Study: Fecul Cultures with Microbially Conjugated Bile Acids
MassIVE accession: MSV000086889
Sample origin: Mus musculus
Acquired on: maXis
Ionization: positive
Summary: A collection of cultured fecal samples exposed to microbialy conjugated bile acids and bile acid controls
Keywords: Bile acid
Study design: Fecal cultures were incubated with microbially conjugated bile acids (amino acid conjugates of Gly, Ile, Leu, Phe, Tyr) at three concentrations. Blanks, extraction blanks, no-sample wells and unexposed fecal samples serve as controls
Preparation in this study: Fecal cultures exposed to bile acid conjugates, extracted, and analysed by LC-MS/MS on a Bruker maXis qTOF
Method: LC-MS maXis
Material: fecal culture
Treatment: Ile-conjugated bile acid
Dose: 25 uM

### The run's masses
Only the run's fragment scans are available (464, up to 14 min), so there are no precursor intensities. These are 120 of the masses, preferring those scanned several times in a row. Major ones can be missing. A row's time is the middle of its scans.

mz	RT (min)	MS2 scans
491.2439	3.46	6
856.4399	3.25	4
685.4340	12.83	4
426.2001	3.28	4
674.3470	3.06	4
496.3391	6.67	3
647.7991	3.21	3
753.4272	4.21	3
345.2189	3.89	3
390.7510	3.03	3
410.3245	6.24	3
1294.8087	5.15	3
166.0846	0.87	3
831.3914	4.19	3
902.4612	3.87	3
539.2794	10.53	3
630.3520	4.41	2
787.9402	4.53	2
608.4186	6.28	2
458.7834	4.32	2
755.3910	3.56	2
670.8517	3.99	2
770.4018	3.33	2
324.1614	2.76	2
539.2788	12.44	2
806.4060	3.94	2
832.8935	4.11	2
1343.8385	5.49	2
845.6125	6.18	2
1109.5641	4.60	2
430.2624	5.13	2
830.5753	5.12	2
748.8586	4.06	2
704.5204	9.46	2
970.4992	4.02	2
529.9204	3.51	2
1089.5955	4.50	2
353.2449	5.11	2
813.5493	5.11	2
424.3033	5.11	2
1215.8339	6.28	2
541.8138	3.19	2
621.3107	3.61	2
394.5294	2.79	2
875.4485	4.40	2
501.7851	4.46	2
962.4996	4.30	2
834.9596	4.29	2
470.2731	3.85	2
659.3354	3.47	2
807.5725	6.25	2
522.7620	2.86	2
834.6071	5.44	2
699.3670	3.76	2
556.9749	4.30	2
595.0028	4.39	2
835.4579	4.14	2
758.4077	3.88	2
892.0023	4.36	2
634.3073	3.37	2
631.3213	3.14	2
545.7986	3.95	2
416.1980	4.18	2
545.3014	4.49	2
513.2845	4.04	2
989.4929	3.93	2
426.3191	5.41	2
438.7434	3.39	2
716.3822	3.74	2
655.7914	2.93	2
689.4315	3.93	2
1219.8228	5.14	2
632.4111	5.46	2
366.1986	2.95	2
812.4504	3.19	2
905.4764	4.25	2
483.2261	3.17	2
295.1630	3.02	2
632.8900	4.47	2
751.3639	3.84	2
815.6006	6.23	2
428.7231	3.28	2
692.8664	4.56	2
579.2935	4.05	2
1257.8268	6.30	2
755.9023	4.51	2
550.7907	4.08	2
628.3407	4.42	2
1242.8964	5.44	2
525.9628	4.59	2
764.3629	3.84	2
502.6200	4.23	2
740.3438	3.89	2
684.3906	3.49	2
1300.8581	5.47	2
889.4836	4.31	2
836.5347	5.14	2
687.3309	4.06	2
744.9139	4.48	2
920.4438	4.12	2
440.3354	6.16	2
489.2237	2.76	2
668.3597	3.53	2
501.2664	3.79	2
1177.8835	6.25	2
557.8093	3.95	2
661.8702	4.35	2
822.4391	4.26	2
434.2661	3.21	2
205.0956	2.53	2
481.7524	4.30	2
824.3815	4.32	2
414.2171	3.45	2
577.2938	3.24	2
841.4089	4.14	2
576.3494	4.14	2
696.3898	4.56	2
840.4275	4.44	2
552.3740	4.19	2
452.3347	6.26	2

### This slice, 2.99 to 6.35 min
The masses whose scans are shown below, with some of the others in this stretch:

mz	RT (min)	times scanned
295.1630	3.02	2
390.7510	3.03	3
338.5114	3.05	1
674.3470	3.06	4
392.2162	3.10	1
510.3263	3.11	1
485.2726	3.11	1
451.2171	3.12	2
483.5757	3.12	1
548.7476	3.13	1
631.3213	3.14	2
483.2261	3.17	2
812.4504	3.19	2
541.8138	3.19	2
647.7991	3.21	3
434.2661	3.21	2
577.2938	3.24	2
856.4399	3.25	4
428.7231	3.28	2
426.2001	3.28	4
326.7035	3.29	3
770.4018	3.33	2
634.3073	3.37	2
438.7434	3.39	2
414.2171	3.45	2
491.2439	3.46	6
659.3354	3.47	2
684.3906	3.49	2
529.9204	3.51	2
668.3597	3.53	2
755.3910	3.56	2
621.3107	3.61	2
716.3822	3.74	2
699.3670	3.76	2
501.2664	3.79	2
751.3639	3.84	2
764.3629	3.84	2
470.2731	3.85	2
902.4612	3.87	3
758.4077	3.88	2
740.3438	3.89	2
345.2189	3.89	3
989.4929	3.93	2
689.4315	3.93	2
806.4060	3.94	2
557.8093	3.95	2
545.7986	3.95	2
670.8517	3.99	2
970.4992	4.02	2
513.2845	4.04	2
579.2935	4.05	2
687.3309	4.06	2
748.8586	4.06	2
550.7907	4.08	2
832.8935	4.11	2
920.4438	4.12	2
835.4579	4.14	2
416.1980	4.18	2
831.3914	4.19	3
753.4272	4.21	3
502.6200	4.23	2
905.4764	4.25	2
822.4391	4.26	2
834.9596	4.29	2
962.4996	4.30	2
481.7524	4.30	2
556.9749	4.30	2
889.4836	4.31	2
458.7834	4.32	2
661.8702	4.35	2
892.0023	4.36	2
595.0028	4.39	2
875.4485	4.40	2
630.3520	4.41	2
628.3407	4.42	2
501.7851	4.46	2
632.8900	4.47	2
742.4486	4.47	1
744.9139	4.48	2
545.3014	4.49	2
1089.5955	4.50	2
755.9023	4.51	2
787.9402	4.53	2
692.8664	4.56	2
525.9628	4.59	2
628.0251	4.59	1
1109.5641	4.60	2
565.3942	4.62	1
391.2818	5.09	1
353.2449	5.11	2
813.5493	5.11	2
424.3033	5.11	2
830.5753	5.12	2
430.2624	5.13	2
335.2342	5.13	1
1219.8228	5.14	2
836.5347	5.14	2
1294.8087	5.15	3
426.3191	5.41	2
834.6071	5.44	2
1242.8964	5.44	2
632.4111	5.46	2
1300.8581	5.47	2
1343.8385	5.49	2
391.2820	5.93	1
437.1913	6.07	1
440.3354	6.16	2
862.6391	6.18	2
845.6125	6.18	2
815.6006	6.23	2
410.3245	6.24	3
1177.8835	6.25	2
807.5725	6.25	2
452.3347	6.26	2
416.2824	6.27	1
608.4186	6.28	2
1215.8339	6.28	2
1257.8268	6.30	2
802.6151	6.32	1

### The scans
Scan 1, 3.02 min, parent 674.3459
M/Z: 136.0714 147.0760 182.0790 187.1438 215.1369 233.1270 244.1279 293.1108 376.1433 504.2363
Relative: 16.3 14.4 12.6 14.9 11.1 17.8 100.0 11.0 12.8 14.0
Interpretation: Likely formula C32H47N7O9 ([M+H]+, ion C32H48N7O9+). This scan alone may not settle the call. Estimated probability 0.77.
Assigned peaks:
  m/z 136.0714 C3H10N3O3+
  m/z 147.0760 C5H11N2O3+
  m/z 182.0790 C9H12NO3+
  m/z 187.1438 C9H19N2O2+
  m/z 215.1369 C10H19N2O3+
  m/z 233.1270 C13H17N2O2+
  m/z 376.1433 C13H22N5O8+
Candidates for C32H47N7O9 [M+H]+, with the chance of each:
  CC(N)C(=O)NC(C(=O)N1CCCC1C(=O)NC(Cc1ccc(O)cc1)C(=O)N1CCCC1C(=O)NC(CCC(N)=O)C(=O)O)C(C)C, p=0.25
  none of these, p=0.75

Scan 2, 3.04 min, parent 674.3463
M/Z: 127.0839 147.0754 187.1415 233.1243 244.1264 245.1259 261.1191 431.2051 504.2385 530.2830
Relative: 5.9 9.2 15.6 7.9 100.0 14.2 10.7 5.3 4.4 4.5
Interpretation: Likely formula C32H47N7O9 ([M+H]+, ion C32H48N7O9+). This scan alone may not settle the call. Estimated probability 0.82.
Assigned peaks:
  m/z 147.0754 C5H11N2O3+
  m/z 244.1264 C10H18N3O4+
  m/z 245.1259 C14H17N2O2+
  m/z 431.2051 C24H31O7+
Candidates for C32H47N7O9 [M+H]+, with the chance of each:
  CC(N)C(=O)NC(C(=O)N1CCCC1C(=O)NC(Cc1ccc(O)cc1)C(=O)N1CCCC1C(=O)NC(CCC(N)=O)C(=O)O)C(C)C, p=0.29
  none of these, p=0.71

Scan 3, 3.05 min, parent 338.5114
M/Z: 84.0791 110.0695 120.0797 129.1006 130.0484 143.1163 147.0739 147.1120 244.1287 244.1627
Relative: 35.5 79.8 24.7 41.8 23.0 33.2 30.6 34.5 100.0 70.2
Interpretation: By mass alone: 130.0484 C5H8NO3+, 120.0797 C8H10N+, 84.0791 C5H10N+. Commonly read as 120.0797 (phenylalanine immonium), 84.0791 (lysine or pipecolate immonium), though other structures fit. No formula scored well. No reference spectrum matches.

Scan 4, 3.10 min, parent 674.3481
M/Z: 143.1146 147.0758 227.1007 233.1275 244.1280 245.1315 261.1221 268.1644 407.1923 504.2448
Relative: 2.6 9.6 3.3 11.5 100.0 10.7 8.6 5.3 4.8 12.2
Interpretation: [M+H]+ of C32H47N7O9; a weak lead is CC(N)C(=O)NC(C(=O)N1CCCC1C(=O)NC(Cc1ccc(O)cc1)C(=O)N1CCCC1C(=O)NC(CCC(N)=O)C(=O)O)C(C)C or something close to it. Estimated probability 0.51.
Assigned peaks:
  m/z 147.0758 C5H11N2O3+
  m/z 233.1275 C13H17N2O2+
  m/z 261.1221 C14H17N2O3+
  m/z 268.1644 C13H22N3O3+

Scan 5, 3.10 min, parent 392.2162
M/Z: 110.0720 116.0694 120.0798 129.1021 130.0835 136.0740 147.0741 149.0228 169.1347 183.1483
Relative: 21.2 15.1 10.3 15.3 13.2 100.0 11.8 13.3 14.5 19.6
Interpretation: Likely formula C20H29N3O5 ([M+H]+, ion C20H30N3O5+). This scan alone may not settle the call. Estimated probability 0.80.
Assigned peaks:
  m/z 116.0694 C5H10NO2+
  m/z 120.0798 C8H10N+
  m/z 129.1021 C6H13N2O+
  m/z 136.0740 C8H10NO+
  m/z 147.0741 C5H11N2O3+
  m/z 149.0228 C8H5O3+
  m/z 183.1483 C10H19N2O+
Candidates for C20H29N3O5 [M+H]+, with the chance of each:
  Tyr-Ile-Pro, CCC(C)C(NC(=O)C(N)Cc1ccc(O)cc1)C(=O)N1CCCC1C(=O)O, p=0.06
  Leu-Tyr-Pro, CC(C)CC(N)C(=O)NC(Cc1ccc(O)cc1)C(=O)N1CCCC1C(=O)O, p=0.03
  Tyr-Leu-Pro, CC(C)CC(NC(=O)C(N)Cc1ccc(O)cc1)C(=O)N1CCCC1C(=O)O, p=0.03
  Ile-Tyr-Pro, CCC(C)C(N)C(=O)NC(Cc1ccc(O)cc1)C(=O)N1CCCC1C(=O)O, p=0.03
  none of these, p=0.85

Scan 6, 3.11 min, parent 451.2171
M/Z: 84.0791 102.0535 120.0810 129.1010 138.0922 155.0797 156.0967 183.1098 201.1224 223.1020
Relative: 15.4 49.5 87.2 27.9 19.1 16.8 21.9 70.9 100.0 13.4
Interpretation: Likely formula C21H30N4O7 ([M+H]+, ion C21H31N4O7+). Estimated probability 0.88. Class: Polypeptides.
Assigned peaks:
  m/z 84.0791 C5H10N+
  m/z 102.0535 C4H8NO2+
  m/z 120.0810 C8H10N+
  m/z 129.1010 C6H13N2O+
  m/z 155.0797 C7H11N2O2+
  m/z 201.1224 C9H17N2O3+
  m/z 223.1020 C6H15N4O5+
Candidates for C21H30N4O7 [M+H]+, with the chance of each:
  CC(C)C(NC(=O)C(N)CCC(=O)O)C(=O)NCC(=O)NC(Cc1ccccc1)C(=O)O (in silico), p=0.14
  CC(C)C(NC(=O)C(N)CCC(=O)O)C(=O)NC(Cc1ccccc1)C(=O)NCC(=O)O (in silico), p=0.06
  none of these, p=0.80

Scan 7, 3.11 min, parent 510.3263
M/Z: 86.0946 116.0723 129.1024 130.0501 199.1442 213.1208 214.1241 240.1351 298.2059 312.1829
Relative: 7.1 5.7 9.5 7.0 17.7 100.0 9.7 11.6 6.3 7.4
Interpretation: Best ion formula, uncertain: C25H44N5O6+. This scan alone may not settle the call. Estimated probability 0.75.
Assigned peaks:
  m/z 86.0946 C5H12N+
  m/z 129.1024 C6H13N2O+
  m/z 213.1208 C10H17N2O3+
  m/z 298.2059 C10H28N5O5+
  m/z 312.1829 C10H26N5O6+ (loss of C15H18)

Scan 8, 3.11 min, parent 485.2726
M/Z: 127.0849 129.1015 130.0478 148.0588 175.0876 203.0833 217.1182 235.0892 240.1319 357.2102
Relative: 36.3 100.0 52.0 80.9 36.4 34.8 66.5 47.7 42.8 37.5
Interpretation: No formula scored well. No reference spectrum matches.

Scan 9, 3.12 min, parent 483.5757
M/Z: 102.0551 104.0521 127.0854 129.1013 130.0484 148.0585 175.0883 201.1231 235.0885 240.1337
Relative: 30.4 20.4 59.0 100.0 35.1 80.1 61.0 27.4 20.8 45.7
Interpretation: By mass alone: 130.0484 C5H8NO3+, 102.0551 C4H8NO2+. No formula scored well. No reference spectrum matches.

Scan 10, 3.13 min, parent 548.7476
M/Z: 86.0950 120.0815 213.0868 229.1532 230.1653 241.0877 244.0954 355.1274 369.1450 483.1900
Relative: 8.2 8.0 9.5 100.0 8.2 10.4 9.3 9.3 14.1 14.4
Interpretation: By mass alone: 86.0950 C5H12N+. No formula scored well. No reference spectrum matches.

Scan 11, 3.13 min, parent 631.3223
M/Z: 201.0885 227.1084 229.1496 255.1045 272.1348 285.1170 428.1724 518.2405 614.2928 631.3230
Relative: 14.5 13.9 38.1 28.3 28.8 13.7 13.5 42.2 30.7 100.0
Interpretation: Neutral losses: NH3 to 614.2928. No formula scored well. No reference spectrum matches.

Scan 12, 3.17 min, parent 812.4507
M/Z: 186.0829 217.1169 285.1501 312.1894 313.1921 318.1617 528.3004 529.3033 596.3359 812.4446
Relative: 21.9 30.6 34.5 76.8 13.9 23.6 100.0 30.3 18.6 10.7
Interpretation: Likely formula C36H61N9O12 ([M+H]+, ion C36H62N9O12+). Estimated probability 0.78.

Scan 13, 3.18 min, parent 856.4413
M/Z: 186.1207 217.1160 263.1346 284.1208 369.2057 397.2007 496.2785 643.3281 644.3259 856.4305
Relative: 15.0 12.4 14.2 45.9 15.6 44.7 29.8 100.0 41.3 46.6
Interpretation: Likely formula C37H61N9O14 ([M+H]+, ion C37H62N9O14+). This scan alone may not settle the call. Estimated probability 0.75.
Assigned peaks:
  m/z 217.1160 C9H17N2O4+
  m/z 856.4305 C37H62N9O14+ precursor

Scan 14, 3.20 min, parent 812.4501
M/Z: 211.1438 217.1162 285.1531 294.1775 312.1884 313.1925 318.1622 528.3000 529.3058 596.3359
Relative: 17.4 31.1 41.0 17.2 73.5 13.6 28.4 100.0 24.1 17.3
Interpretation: Likely formula C36H61N9O12 ([M+H]+, ion C36H62N9O12+). Estimated probability 0.79.
Assigned peaks:
  m/z 211.1438 C11H19N2O2+
  m/z 217.1162 C9H17N2O4+

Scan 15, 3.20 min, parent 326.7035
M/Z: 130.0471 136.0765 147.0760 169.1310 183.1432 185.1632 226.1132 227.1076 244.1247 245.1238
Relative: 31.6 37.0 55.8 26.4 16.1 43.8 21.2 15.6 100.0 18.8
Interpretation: No formula scored well. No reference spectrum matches.

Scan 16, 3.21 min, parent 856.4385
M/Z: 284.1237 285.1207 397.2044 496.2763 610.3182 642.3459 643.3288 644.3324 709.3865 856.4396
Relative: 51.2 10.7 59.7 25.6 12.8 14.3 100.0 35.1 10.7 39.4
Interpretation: Likely formula C37H61N9O14 ([M+H]+, ion C37H62N9O14+). This scan alone may not settle the call. Estimated probability 0.75.
Assigned peaks:
  m/z 285.1207 C16H17N2O3+
  m/z 856.4396 C37H62N9O14+ precursor

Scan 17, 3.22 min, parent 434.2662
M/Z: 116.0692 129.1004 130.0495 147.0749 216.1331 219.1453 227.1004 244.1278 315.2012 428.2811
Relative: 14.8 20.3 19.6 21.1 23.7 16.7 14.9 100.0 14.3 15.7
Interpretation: By mass alone: 147.0749 C5H11N2O3+, 130.0495 C5H8NO3+, 116.0692 C5H10NO2+. No formula scored well. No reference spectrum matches.

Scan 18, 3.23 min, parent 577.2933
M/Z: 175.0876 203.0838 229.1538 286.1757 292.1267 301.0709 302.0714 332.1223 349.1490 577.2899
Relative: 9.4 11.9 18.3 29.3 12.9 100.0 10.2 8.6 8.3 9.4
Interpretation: Likely formula C27H40N6O8 ([M+H]+, ion C27H41N6O8+). Estimated probability 0.87.
Assigned peaks:
  m/z 203.0838 C16H11+
  m/z 229.1538 C11H21N2O3+
  m/z 292.1267 C14H18N3O4+
  m/z 332.1223 C16H18N3O5+
  m/z 349.1490 C16H21N4O5+
  m/z 577.2899 C27H41N6O8+ precursor
Candidates for C27H40N6O8 [M+H]+, with the chance of each:
  CC(C)CC(NC(=O)C1CCCN1C(=O)CNC(=O)C(CCC(N)=O)NC(=O)C(N)Cc1ccc(O)cc1)C(=O)O (in silico), p=0.08
  CCC(C)C(NC(=O)C1CCCN1C(=O)CNC(=O)C(CCC(N)=O)NC(=O)C(N)Cc1ccc(O)cc1)C(=O)O (in silico), p=0.03
  none of these, p=0.89

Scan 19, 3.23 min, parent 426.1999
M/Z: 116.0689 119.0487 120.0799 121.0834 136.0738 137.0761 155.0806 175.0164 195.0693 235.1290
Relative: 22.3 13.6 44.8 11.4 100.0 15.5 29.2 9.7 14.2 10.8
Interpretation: Best ion formula, uncertain: C23H28N3O5+. Estimated probability 0.56.
Assigned peaks:
  m/z 116.0689 C5H10NO2+
  m/z 119.0487 C8H7O+
  m/z 120.0799 C8H10N+
  m/z 136.0738 C8H10NO+
  m/z 155.0806 C7H11N2O2+
  m/z 235.1290 C12H17N3O2+•

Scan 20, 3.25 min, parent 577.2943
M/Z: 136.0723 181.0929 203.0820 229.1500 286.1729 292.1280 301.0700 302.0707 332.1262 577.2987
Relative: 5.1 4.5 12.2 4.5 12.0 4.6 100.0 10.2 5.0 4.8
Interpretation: Likely formula C27H40N6O8 ([M+H]+, ion C27H41N6O8+). Estimated probability 0.86.
Assigned peaks:
  m/z 286.1729 C13H24N3O4+
  m/z 292.1280 C14H18N3O4+
  m/z 577.2987 C27H41N6O8+ precursor
Candidates for C27H40N6O8 [M+H]+, with the chance of each:
  CC(C)CC(NC(=O)C1CCCN1C(=O)CNC(=O)C(CCC(N)=O)NC(=O)C(N)Cc1ccc(O)cc1)C(=O)O (in silico), p=0.08
  CCC(C)C(NC(=O)C1CCCN1C(=O)CNC(=O)C(CCC(N)=O)NC(=O)C(N)Cc1ccc(O)cc1)C(=O)O (in silico), p=0.03
  none of these, p=0.89

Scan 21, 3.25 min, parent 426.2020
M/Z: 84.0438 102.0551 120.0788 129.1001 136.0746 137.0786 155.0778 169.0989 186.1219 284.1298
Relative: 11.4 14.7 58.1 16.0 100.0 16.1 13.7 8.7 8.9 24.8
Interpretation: Likely formula C23H27N3O5 ([M+H]+, ion C23H28N3O5+). This scan alone may not settle the call. Estimated probability 0.85.
Assigned peaks:
  m/z 84.0438 C4H6NO+
  m/z 102.0551 C4H8NO2+
  m/z 120.0788 C8H10N+
  m/z 129.1001 C6H13N2O+
  m/z 136.0746 C8H10NO+
  m/z 169.0989 C13H13+
  m/z 186.1219 C8H16N3O2+
  m/z 284.1298 C20H16N2+•
Candidates for C23H27N3O5 [M+H]+, with the chance of each:
  Phe-Tyr-Pro, NC(Cc1ccccc1)C(=O)NC(Cc1ccc(O)cc1)C(=O)N1CCCC1C(=O)O, p=0.48
  Tyr-Phe-Pro, NC(Cc1ccc(O)cc1)C(=O)NC(Cc1ccccc1)C(=O)N1CCCC1C(=O)O, p=0.07
  none of these, p=0.45

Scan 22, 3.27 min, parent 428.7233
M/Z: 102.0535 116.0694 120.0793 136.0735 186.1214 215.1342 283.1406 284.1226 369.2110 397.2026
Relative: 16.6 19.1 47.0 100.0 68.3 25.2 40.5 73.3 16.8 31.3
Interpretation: By mass alone: 120.0793 C8H10N+, 116.0694 C5H10NO2+, 102.0535 C4H8NO2+. Commonly read as 120.0793 (phenylalanine immonium), though other structures fit. No formula scored well. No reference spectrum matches.

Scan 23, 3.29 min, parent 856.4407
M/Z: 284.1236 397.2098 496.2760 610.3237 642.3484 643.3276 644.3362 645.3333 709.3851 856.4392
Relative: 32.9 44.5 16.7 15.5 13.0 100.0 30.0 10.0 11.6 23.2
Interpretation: Likely formula C37H61N9O14 ([M+H]+, ion C37H62N9O14+). Estimated probability 0.81.
Candidates for C37H61N9O14 [M+H]+, with the chance of each:
  CCC(C)C(NC(=O)C(CCC(=O)O)NC(=O)CNC(=O)C1CCCN1C(=O)C(NC(=O)C(N)CC(N)=O)C(C)C)C(=O)NC(C(=O)NC(CCC(=O)O)C(=O)O)C(C)C (in silico), p=0.07
  CC(C)CC(NC(=O)C(CCC(=O)O)NC(=O)CNC(=O)C1CCCN1C(=O)C(NC(=O)C(N)CC(N)=O)C(C)C)C(=O)NC(C(=O)NC(CCC(=O)O)C(=O)O)C(C)C (in silico), p=0.04
  none of these, p=0.89

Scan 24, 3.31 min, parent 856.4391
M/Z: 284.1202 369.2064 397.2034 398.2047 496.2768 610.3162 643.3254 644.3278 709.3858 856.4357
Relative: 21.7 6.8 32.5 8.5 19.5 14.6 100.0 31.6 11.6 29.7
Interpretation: Likely formula C37H61N9O14 ([M+H]+, ion C37H62N9O14+). Estimated probability 0.85.
Candidates for C37H61N9O14 [M+H]+, with the chance of each:
  CCC(C)C(NC(=O)C(CCC(=O)O)NC(=O)CNC(=O)C1CCCN1C(=O)C(NC(=O)C(N)CC(N)=O)C(C)C)C(=O)NC(C(=O)NC(CCC(=O)O)C(=O)O)C(C)C (in silico), p=0.07
  CC(C)CC(NC(=O)C(CCC(=O)O)NC(=O)CNC(=O)C1CCCN1C(=O)C(NC(=O)C(N)CC(N)=O)C(C)C)C(=O)NC(C(=O)NC(CCC(=O)O)C(=O)O)C(C)C (in silico), p=0.04
  none of these, p=0.89

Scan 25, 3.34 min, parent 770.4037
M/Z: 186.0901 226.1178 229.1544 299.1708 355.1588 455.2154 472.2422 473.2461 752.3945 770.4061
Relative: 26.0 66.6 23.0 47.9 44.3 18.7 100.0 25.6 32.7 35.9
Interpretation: Best ion formula, uncertain: C33H56N9O12+. Estimated probability 0.65.
Assigned peaks:
  m/z 186.0901 C12H12NO+
  m/z 226.1178 C10H16N3O3+
  m/z 229.1544 C11H21N2O3+
  m/z 770.4061 C33H56N9O12+ precursor

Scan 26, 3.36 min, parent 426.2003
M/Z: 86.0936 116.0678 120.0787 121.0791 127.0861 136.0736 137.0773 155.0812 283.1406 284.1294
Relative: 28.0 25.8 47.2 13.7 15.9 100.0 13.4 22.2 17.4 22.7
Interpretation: [M+H]+ of C23H27N3O5; a weak lead is Phe-Tyr-Pro, NC(Cc1ccccc1)C(=O)NC(Cc1ccc(O)cc1)C(=O)N1CCCC1C(=O)O or something close to it. This scan alone may not settle the call. Estimated probability 0.56.
Assigned peaks:
  m/z 120.0787 C8H10N+
  m/z 127.0861 C6H11N2O+
  m/z 136.0736 C8H10NO+
  m/z 155.0812 C7H11N2O2+
  m/z 283.1406 C17H19N2O2+ (loss of C6H9NO3)
  m/z 284.1294 C20H16N2+•

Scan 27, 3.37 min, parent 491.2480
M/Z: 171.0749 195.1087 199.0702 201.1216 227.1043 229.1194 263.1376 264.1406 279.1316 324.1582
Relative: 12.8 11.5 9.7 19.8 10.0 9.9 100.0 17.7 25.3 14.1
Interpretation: Best ion formula, uncertain: C24H35N4O7+. Estimated probability 0.56.
Assigned peaks:
  m/z 171.0749 C7H11N2O3+
  m/z 199.0702 C8H11N2O4+
  m/z 201.1216 C9H17N2O3+
  m/z 227.1043 C15H15O2+
  m/z 229.1194 C15H17O2+
  m/z 263.1376 C14H19N2O3+
  m/z 279.1316 C14H19N2O4+
  m/z 324.1582 C20H22NO3+ (loss of C4H13N3O4)
Candidates for C24H34N4O7 [M+H]+, with the chance of each:
  CCC(C)C(NC(=O)C(N)CC(=O)O)C(=O)N1CCCC1C(=O)NC(Cc1ccccc1)C(=O)O, p=0.23
  none of these, p=0.77

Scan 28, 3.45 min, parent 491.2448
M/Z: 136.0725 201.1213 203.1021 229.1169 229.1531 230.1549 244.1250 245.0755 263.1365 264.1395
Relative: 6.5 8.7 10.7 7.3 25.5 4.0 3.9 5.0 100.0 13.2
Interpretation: Best ion formula, uncertain: C24H35N4O7+. Estimated probability 0.84.
Assigned peaks:
  m/z 201.1213 C9H17N2O3+
  m/z 203.1021 C8H15N2O4+
  m/z 229.1169 C10H17N2O4+
  m/z 229.1531 C11H21N2O3+
  m/z 245.0755 C9H13N2O6+
  m/z 263.1365 C14H19N2O3+

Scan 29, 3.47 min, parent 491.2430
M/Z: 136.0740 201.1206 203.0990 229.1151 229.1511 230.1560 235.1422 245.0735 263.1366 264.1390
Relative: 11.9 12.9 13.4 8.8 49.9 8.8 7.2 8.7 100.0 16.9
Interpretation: Likely formula C24H34N4O7 ([M+H]+, ion C24H35N4O7+). Estimated probability 0.81.
Assigned peaks:
  m/z 136.0740 C8H10NO+
  m/z 201.1206 C9H17N2O3+
  m/z 229.1151 C10H17N2O4+
  m/z 235.1422 C13H19N2O2+
  m/z 245.0735 C9H13N2O6+
  m/z 263.1366 C14H19N2O3+
Candidates for C24H34N4O7 [M+H]+, with the chance of each:
  CC(C)C(NC(=O)C(N)CCC(=O)O)C(=O)N1CCCC1C(=O)NC(Cc1ccccc1)C(=O)O (in silico), p=0.11
  CCC(C)C(NC(=O)C(N)CC(=O)O)C(=O)N1CCCC1C(=O)NC(Cc1ccccc1)C(=O)O, p=0.10
  none of these, p=0.79

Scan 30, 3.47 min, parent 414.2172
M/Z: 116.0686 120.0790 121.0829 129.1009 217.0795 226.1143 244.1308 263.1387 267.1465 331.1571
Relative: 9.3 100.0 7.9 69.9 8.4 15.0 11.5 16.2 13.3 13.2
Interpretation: By mass alone: 116.0686 C5H10NO2+. No formula scored well. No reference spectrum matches.

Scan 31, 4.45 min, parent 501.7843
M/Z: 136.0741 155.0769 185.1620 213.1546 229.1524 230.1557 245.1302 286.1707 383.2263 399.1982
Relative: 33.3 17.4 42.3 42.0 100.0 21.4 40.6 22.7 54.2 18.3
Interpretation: No formula scored well. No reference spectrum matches.

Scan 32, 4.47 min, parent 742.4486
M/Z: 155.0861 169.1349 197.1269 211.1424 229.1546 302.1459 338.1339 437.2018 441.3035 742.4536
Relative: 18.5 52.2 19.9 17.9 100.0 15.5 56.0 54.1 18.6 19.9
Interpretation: Best ion formula, uncertain: C38H60N7O8+. Estimated probability 0.63.
Assigned peaks:
  m/z 197.1269 C10H17N2O2+
  m/z 211.1424 C11H19N2O2+
  m/z 229.1546 C11H21N2O3+
  m/z 441.3035 C22H41N4O5+

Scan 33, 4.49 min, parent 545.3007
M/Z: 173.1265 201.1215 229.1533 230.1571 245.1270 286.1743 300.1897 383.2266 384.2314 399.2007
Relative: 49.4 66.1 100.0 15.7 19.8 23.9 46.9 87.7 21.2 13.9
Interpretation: Ranked ion formulas (unconfirmed): C30H45N2O5S+, score 0.09. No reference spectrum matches.

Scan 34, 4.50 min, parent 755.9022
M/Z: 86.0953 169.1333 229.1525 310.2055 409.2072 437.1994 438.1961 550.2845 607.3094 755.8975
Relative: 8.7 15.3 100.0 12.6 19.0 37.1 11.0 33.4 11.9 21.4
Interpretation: By mass alone: 169.1333 C9H17N2O+, 86.0953 C5H12N+. No formula scored well. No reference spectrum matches.

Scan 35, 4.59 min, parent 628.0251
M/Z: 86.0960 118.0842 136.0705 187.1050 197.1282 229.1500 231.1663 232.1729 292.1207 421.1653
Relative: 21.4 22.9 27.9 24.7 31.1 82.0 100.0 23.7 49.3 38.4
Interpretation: By mass alone: 118.0842 C5H12NO2+, 86.0960 C5H12N+. Commonly read as 86.0960 (leucine or isoleucine immonium), though other structures fit. No formula scored well. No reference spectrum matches.

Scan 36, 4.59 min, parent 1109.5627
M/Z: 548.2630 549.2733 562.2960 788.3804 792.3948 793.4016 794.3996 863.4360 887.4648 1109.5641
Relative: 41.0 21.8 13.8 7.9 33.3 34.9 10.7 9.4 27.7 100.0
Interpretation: Best ion formula, uncertain: C57H77N10O13+. Estimated probability 0.54.
Candidates for C57H76N10O13 [M+H]+, with the chance of each:
  CC(NC(=O)C(NC(=O)C(N)Cc1ccccc1)C(C)C)C(=O)N1CCCC1C(=O)NC(Cc1ccccc1)C(=O)N1CCCC1C(=O)NC(CCC(=O)O)C(=O)NC(C(=O)NC(Cc1ccccc1)C(=O)NCC(=O)O)C(C)C, p=0.23
  none of these, p=0.77

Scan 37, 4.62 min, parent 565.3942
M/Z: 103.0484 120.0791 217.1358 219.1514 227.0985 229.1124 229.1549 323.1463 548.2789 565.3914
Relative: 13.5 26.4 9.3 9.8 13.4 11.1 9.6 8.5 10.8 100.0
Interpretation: By mass alone: 103.0484 C3H7N2O2+. No formula scored well. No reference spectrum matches.

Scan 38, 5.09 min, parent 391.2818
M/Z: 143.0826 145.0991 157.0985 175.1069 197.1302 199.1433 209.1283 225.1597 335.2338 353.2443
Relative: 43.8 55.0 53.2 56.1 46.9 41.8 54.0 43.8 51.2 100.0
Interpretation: Composition C24H39O4+; not identified further. Some main peaks are unassigned, so the spectrum may be mixed.

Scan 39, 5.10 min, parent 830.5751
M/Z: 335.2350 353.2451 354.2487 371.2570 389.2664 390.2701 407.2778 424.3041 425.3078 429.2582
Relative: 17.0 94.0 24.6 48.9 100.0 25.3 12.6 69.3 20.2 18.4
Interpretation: [2M+NH4]+ of C24H38O5; best candidate, uncertain: 3-alpha-7-beta-12-keto, CC(CCC(=O)O)C1CCC2C3C(O)CC4CC(O)CCC4(C)C3CC(=O)C12C. Another ion of the same compound would help confirm this. Estimated probability 0.62.
Assigned peaks:
  m/z 335.2350 C24H31O+
  m/z 353.2451 C24H33O2+
  m/z 371.2570 C24H35O3+
  m/z 389.2664 C24H37O4+
  m/z 407.2778 C24H39O5+
  m/z 424.3041 C24H42NO5+
  m/z 429.2582 C26H37O5+

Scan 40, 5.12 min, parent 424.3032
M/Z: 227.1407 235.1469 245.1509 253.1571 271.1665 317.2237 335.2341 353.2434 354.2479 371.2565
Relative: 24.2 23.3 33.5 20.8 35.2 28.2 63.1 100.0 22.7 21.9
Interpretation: Elutes with scan 39, and together they fit one molecule, C24H38O5, as [2M+NH4]+ there and [M+NH4]+ here. Without that clue: [M+NH4]+ of C24H38O5; best candidate, uncertain: 7-Ketodeoxycholic acid, CC(CCC(=O)O)C1CCC2C3C(=O)CC4CC(O)CCC4(C)C3CC(O)C12C. Estimated probability 0.65.
Assigned peaks:
  m/z 227.1407 C16H19O+
  m/z 335.2341 C24H31O+
  m/z 353.2434 C24H33O2+
  m/z 371.2565 C24H35O3+ (loss of 2 H2O + NH3)
Candidates for C24H38O5 [M+NH4]+, with the chance of each:
  7-Ketodeoxycholic acid, CC(CCC(=O)O)C1CCC2C3C(=O)CC4CC(O)CCC4(C)C3CC(O)C12C, p=0.65
  none of these, p=0.35

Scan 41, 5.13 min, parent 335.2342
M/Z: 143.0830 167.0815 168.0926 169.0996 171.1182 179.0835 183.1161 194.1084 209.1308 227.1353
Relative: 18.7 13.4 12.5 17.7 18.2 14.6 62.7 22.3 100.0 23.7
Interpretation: Best ion formula, uncertain: C24H31O+. Possibly formed in the source. Estimated probability 0.82.
Assigned peaks:
  m/z 168.0926 C13H12+•
  m/z 169.0996 C13H13+ (loss of C11H18O)
  m/z 179.0835 C14H11+ (loss of C10H20O)
  m/z 183.1161 C14H15+ (loss of C10H16O)
  m/z 194.1084 C15H14+•
  m/z 209.1308 C16H17+ (loss of C8H14O)

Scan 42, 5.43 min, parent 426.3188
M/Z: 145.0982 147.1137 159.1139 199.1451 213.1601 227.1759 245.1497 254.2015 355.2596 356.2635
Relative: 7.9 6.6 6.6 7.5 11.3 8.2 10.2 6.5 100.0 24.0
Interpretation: [M+NH4]+ of C24H40O5; probably cholic acid, CC(CCC(=O)O)C1CCC2C3C(O)CC4CC(O)CCC4(C)C3CC(O)C12C or a near isomer. This scan alone may not settle the call. Estimated probability 0.83.
Assigned peaks:
  m/z 199.1451 C15H19+
  m/z 227.1759 C17H23+
  m/z 355.2596 C24H35O2+
Candidates for C24H40O5 [M+NH4]+, with the chance of each:
  cholic acid, CC(CCC(=O)O)C1CCC2C3C(O)CC4CC(O)CCC4(C)C3CC(O)C12C, p=0.35
  Muricholic acid, CC(CCC(=O)O)C1CCC2C3C(O)C(O)C4CC(O)CCC4(C)C3CCC12C, p=0.08
  avicholic acid, CC(CCC(=O)O)C1C(O)CC2C3C(O)CC4CC(O)CCC4(C)C3CCC21C, p=0.04
  CC(CCC(=O)O)C1CC2C3C(O)CC4CC(O)CCC4(C)C3CC(O)C2(C)C1, p=0.04
  1,3,12-Trihydroxycholan-24-oic acid, CC(CCC(=O)O)C1CCC2C3CCC4CC(O)CC(O)C4(C)C3CC(O)C12C, p=0.04
  none of these, p=0.45

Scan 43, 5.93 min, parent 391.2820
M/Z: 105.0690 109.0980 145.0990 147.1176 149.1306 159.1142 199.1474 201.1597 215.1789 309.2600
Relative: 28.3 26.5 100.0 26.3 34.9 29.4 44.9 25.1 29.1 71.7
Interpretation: Composition C24H39O4+; not identified further. This scan alone may not settle the call.

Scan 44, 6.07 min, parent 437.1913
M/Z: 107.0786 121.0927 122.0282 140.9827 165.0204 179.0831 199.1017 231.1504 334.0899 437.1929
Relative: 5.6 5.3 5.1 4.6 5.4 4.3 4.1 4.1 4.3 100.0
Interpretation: Best ion formula, uncertain: C24H30NaO6+. This scan alone may not settle the call.

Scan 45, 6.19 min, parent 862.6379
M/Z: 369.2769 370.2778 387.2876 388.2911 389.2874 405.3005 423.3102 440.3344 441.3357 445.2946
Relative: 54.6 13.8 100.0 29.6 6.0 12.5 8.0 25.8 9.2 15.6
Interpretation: Best ion formula, uncertain: C50H88NO10+. Another ion of the same compound would help confirm this. Estimated probability 0.70.
Assigned peaks:
  m/z 369.2769 C25H37O2+
  m/z 387.2876 C25H39O3+
  m/z 389.2874 C21H41O6+
  m/z 405.3005 C28H39NO+•
  m/z 440.3344 C25H46NO5+

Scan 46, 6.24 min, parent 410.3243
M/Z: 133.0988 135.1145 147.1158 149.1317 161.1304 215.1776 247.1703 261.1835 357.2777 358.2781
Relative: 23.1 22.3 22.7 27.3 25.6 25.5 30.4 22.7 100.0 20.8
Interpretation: [M+NH4]+ of C24H40O4; probably Deoxycholic acid, CC(CCC(=O)O)C1CCC2C3CCC4CC(O)CCC4(C)C3CC(O)C12C or a near isomer. Estimated probability 0.86.
Assigned peaks:
  m/z 135.1145 C10H15+
  m/z 147.1158 C11H15+
  m/z 149.1317 C11H17+
  m/z 161.1304 C12H17+
  m/z 215.1776 C16H23+
  m/z 357.2777 C24H37O2+ (loss of 2 H2O + NH3)
Candidates for C24H40O4 [M+NH4]+, with the chance of each:
  Deoxycholic acid, CC(CCC(=O)O)C1CCC2C3CCC4CC(O)CCC4(C)C3CC(O)C12C, p=0.28
  Hyodeoxycholic acid, CC(CCC(=O)O)C1CCC2C3CC(O)C4CC(O)CCC4(C)C3CCC12C, p=0.12
  ChenoDeoxyCholic acid, CC(CCC(=O)O)C1CCC2C3C(O)CC4CC(O)CCC4(C)C3CCC12C, p=0.08
  3beta,4beta-Dihydroxy-5beta-cholan-24-oic acid, CC(CCC(=O)O)C1CCC2C3CCC4C(O)C(O)CCC4(C)C3CCC12C, p=0.07
  CC(CCC(=O)O)C1CCC2C3CCC4CCC(O)C(O)C4(C)C3CCC12C, p=0.05
  none of these, p=0.40

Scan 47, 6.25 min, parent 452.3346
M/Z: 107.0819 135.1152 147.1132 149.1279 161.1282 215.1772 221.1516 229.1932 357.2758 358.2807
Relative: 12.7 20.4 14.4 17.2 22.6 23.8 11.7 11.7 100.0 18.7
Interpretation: Likely formula C26H42O5 ([M+NH4]+, ion C26H46NO5+). Estimated probability 0.90. Class: Steroids and steroid derivatives. This scan alone may not settle the call.
Assigned peaks:
  m/z 135.1152 C10H15+
  m/z 215.1772 C16H23+
  m/z 221.1516 C14H21O2+
  m/z 229.1932 C17H25+
  m/z 357.2758 C24H37O2+
Candidates for C26H42O5 [M+NH4]+, with the chance of each:
  CC(=O)OC1CCC2(C)C(CCC3C2CC(O)C2(C)C(C(C)CCC(=O)O)CCC32)C1, p=0.13
  CC(=O)OC1CCC2(C)C(C1)CC(O)C1C2CCC2(C)C(C(C)CCC(=O)O)CCC12, p=0.09
  CC(=O)OC1CC2C(CCC3CC(O)CCC32C)C2CCC(C(C)CCC(=O)O)C12C, p=0.08
  CC(=O)OC1CC2CC(O)CCC2(C)C2CCC3(C)C(C(C)CCC(=O)O)CCC3C12, p=0.03
  none of these, p=0.67

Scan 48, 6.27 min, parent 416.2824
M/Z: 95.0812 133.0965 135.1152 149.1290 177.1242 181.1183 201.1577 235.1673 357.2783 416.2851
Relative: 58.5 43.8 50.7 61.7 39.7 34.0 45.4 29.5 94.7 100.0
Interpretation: [M+Na]+ of C24H40O4; probably Deoxycholic acid, CC(CCC(=O)O)C1CCC2C3CCC4CC(O)CCC4(C)C3CC(O)C12C or a near isomer. The selected precursor is its M+1 isotope peak. Estimated probability 0.72.

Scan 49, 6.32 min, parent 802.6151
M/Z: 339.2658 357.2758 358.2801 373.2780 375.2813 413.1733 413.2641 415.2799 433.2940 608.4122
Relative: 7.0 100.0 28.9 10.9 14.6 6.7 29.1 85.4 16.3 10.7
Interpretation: Comes out with scan 46, and the two masses fit one molecule, C24H40O4, as [M+NH4]+ there and [2M+NH4]+ here. So this ion is probably C48H84NO8+.
Assigned peaks:
  m/z 339.2658 C24H35O+
  m/z 357.2758 C24H37O2+
  m/z 413.2641 C26H37O4+
  m/z 415.2799 C26H39O4+
  m/z 608.4122 C34H58NO8+ (loss of C14H26)

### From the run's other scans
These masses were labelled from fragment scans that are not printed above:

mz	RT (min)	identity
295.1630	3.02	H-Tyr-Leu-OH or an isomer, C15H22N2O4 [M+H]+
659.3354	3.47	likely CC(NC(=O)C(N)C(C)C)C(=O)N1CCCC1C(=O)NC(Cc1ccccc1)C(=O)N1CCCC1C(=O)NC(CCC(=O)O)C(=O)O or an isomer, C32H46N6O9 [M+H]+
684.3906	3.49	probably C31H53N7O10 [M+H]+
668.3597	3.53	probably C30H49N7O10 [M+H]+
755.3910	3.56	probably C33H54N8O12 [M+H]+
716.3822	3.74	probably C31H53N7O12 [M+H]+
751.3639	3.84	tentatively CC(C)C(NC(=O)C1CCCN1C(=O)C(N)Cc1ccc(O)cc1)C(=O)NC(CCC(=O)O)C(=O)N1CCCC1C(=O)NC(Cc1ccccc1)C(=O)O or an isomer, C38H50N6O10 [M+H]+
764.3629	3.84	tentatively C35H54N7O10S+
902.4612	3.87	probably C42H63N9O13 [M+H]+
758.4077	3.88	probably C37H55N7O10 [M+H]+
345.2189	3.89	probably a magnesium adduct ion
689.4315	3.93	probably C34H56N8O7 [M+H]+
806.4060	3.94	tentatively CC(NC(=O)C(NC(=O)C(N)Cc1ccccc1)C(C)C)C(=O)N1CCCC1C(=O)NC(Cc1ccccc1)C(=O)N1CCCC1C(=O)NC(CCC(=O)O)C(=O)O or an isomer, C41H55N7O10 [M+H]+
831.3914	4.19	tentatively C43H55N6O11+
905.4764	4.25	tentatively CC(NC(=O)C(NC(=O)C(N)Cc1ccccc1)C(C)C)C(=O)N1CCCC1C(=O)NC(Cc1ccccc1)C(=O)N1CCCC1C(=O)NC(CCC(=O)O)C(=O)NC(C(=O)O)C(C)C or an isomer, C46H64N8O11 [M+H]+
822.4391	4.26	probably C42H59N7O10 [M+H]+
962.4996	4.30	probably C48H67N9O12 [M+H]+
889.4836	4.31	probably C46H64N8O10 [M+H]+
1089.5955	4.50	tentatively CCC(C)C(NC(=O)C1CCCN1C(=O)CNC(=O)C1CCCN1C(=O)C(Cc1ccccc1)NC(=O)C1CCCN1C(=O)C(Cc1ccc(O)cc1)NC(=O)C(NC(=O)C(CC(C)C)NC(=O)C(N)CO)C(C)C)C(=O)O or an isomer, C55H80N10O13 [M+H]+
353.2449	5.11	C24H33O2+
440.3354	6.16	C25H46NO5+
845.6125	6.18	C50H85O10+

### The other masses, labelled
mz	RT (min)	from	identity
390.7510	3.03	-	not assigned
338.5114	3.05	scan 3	not assigned
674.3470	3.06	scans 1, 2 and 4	tentatively CC(N)C(=O)NC(C(=O)N1CCCC1C(=O)NC(Cc1ccc(O)cc1)C(=O)N1CCCC1C(=O)NC(CCC(N)=O)C(=O)O)C(C)C or an isomer, C32H47N7O9 [M+H]+
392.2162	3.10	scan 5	probably C20H29N3O5 [M+H]+
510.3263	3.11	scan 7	tentatively C25H44N5O6+
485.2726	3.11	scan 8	not assigned
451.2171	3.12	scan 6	probably C21H30N4O7 [M+H]+
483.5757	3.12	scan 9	not assigned
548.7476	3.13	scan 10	not assigned
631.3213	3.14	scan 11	not assigned
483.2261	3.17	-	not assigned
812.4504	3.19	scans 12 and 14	probably C36H61N9O12 [M+H]+
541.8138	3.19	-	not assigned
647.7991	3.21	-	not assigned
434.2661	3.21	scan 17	not assigned
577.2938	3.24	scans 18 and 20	probably C27H40N6O8 [M+H]+
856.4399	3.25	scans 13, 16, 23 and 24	probably C37H61N9O14 [M+H]+
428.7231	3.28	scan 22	not assigned
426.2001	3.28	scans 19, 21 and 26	tentatively Phe-Tyr-Pro or an isomer, C23H27N3O5 [M+H]+
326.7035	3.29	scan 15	not assigned
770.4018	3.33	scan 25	tentatively C33H56N9O12+
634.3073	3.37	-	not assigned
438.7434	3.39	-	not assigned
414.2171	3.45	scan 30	not assigned
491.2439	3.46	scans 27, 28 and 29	probably C24H34N4O7 [M+H]+
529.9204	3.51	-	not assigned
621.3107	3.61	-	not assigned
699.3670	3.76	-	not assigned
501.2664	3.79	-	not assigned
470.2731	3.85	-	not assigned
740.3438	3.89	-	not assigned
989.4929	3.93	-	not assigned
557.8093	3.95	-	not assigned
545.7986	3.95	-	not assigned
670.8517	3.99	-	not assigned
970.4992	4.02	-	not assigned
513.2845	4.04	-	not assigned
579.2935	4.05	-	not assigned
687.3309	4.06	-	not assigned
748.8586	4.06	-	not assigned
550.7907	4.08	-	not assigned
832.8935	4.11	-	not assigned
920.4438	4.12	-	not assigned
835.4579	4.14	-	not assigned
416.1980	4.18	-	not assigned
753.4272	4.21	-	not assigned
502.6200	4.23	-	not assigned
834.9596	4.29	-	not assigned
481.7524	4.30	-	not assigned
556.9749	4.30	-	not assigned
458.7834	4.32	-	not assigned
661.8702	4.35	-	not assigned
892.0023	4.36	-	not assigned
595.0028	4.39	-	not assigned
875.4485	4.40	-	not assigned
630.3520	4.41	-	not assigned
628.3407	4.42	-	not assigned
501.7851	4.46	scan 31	not assigned
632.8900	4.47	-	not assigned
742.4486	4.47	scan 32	tentatively C38H60N7O8+
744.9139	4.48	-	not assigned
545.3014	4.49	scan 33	not assigned
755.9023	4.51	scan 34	not assigned
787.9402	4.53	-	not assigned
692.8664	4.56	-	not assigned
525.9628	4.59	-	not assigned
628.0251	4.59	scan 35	not assigned
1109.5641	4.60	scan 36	tentatively C57H77N10O13+
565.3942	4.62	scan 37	not assigned
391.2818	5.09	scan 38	probably C24H39O4+ (the spectrum may be mixed)
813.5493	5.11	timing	probably [2M+H]+ of the molecule that gives 424.3033 (tentatively 7-Ketodeoxycholic acid)
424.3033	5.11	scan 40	tentatively 7-Ketodeoxycholic acid, C24H38O5 [M+NH4]+
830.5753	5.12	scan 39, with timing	tentatively 3-alpha-7-beta-12-keto, C24H38O5 [2M+NH4]+, though it may just be [2M+NH4]+ of the molecule that gives 424.3033 (tentatively 7-Ketodeoxycholic acid)
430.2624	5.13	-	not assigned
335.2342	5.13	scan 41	tentatively C24H31O+
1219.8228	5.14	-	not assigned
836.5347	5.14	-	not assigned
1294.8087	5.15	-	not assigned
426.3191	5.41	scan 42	likely cholic acid or an isomer, C24H40O5 [M+NH4]+
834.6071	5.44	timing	probably [2M+NH4]+ of the molecule that gives 426.3191 (likely cholic acid or an isomer)
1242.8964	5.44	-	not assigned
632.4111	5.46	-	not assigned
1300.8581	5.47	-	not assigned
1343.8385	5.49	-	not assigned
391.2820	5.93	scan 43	probably C24H39O4+
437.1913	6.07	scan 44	tentatively C24H30NaO6+
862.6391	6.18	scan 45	tentatively C50H88NO10+
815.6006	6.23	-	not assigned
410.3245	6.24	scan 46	likely Deoxycholic acid or an isomer, C24H40O4 [M+NH4]+
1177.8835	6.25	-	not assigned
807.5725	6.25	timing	probably [2M+Na]+ of the molecule that gives 410.3245 (likely Deoxycholic acid or an isomer)
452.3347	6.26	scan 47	probably C26H42O5 [M+NH4]+
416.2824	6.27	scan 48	perhaps an isotope peak of C24H40NaO4+
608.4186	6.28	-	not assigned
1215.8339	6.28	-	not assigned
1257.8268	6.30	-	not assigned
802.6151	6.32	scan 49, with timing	probably [2M+NH4]+ of the molecule that gives 410.3245 (likely Deoxycholic acid or an isomer)

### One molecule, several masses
- At 5.11 min, 2 masses probably come from one molecule, tentatively 7-Ketodeoxycholic acid (C24H38O5): 424.3033 [M+NH4]+ and 813.5493 [2M+H]+.
- At 5.41 min, 2 masses probably come from one molecule, likely cholic acid or an isomer (C24H40O5): 426.3191 [M+NH4]+ and 834.6071 [2M+NH4]+.
- At 6.24 min, 3 masses probably come from one molecule, likely Deoxycholic acid or an isomer (C24H40O4): 410.3245 [M+NH4]+, 807.5725 [2M+Na]+ and 802.6151 [2M+NH4]+.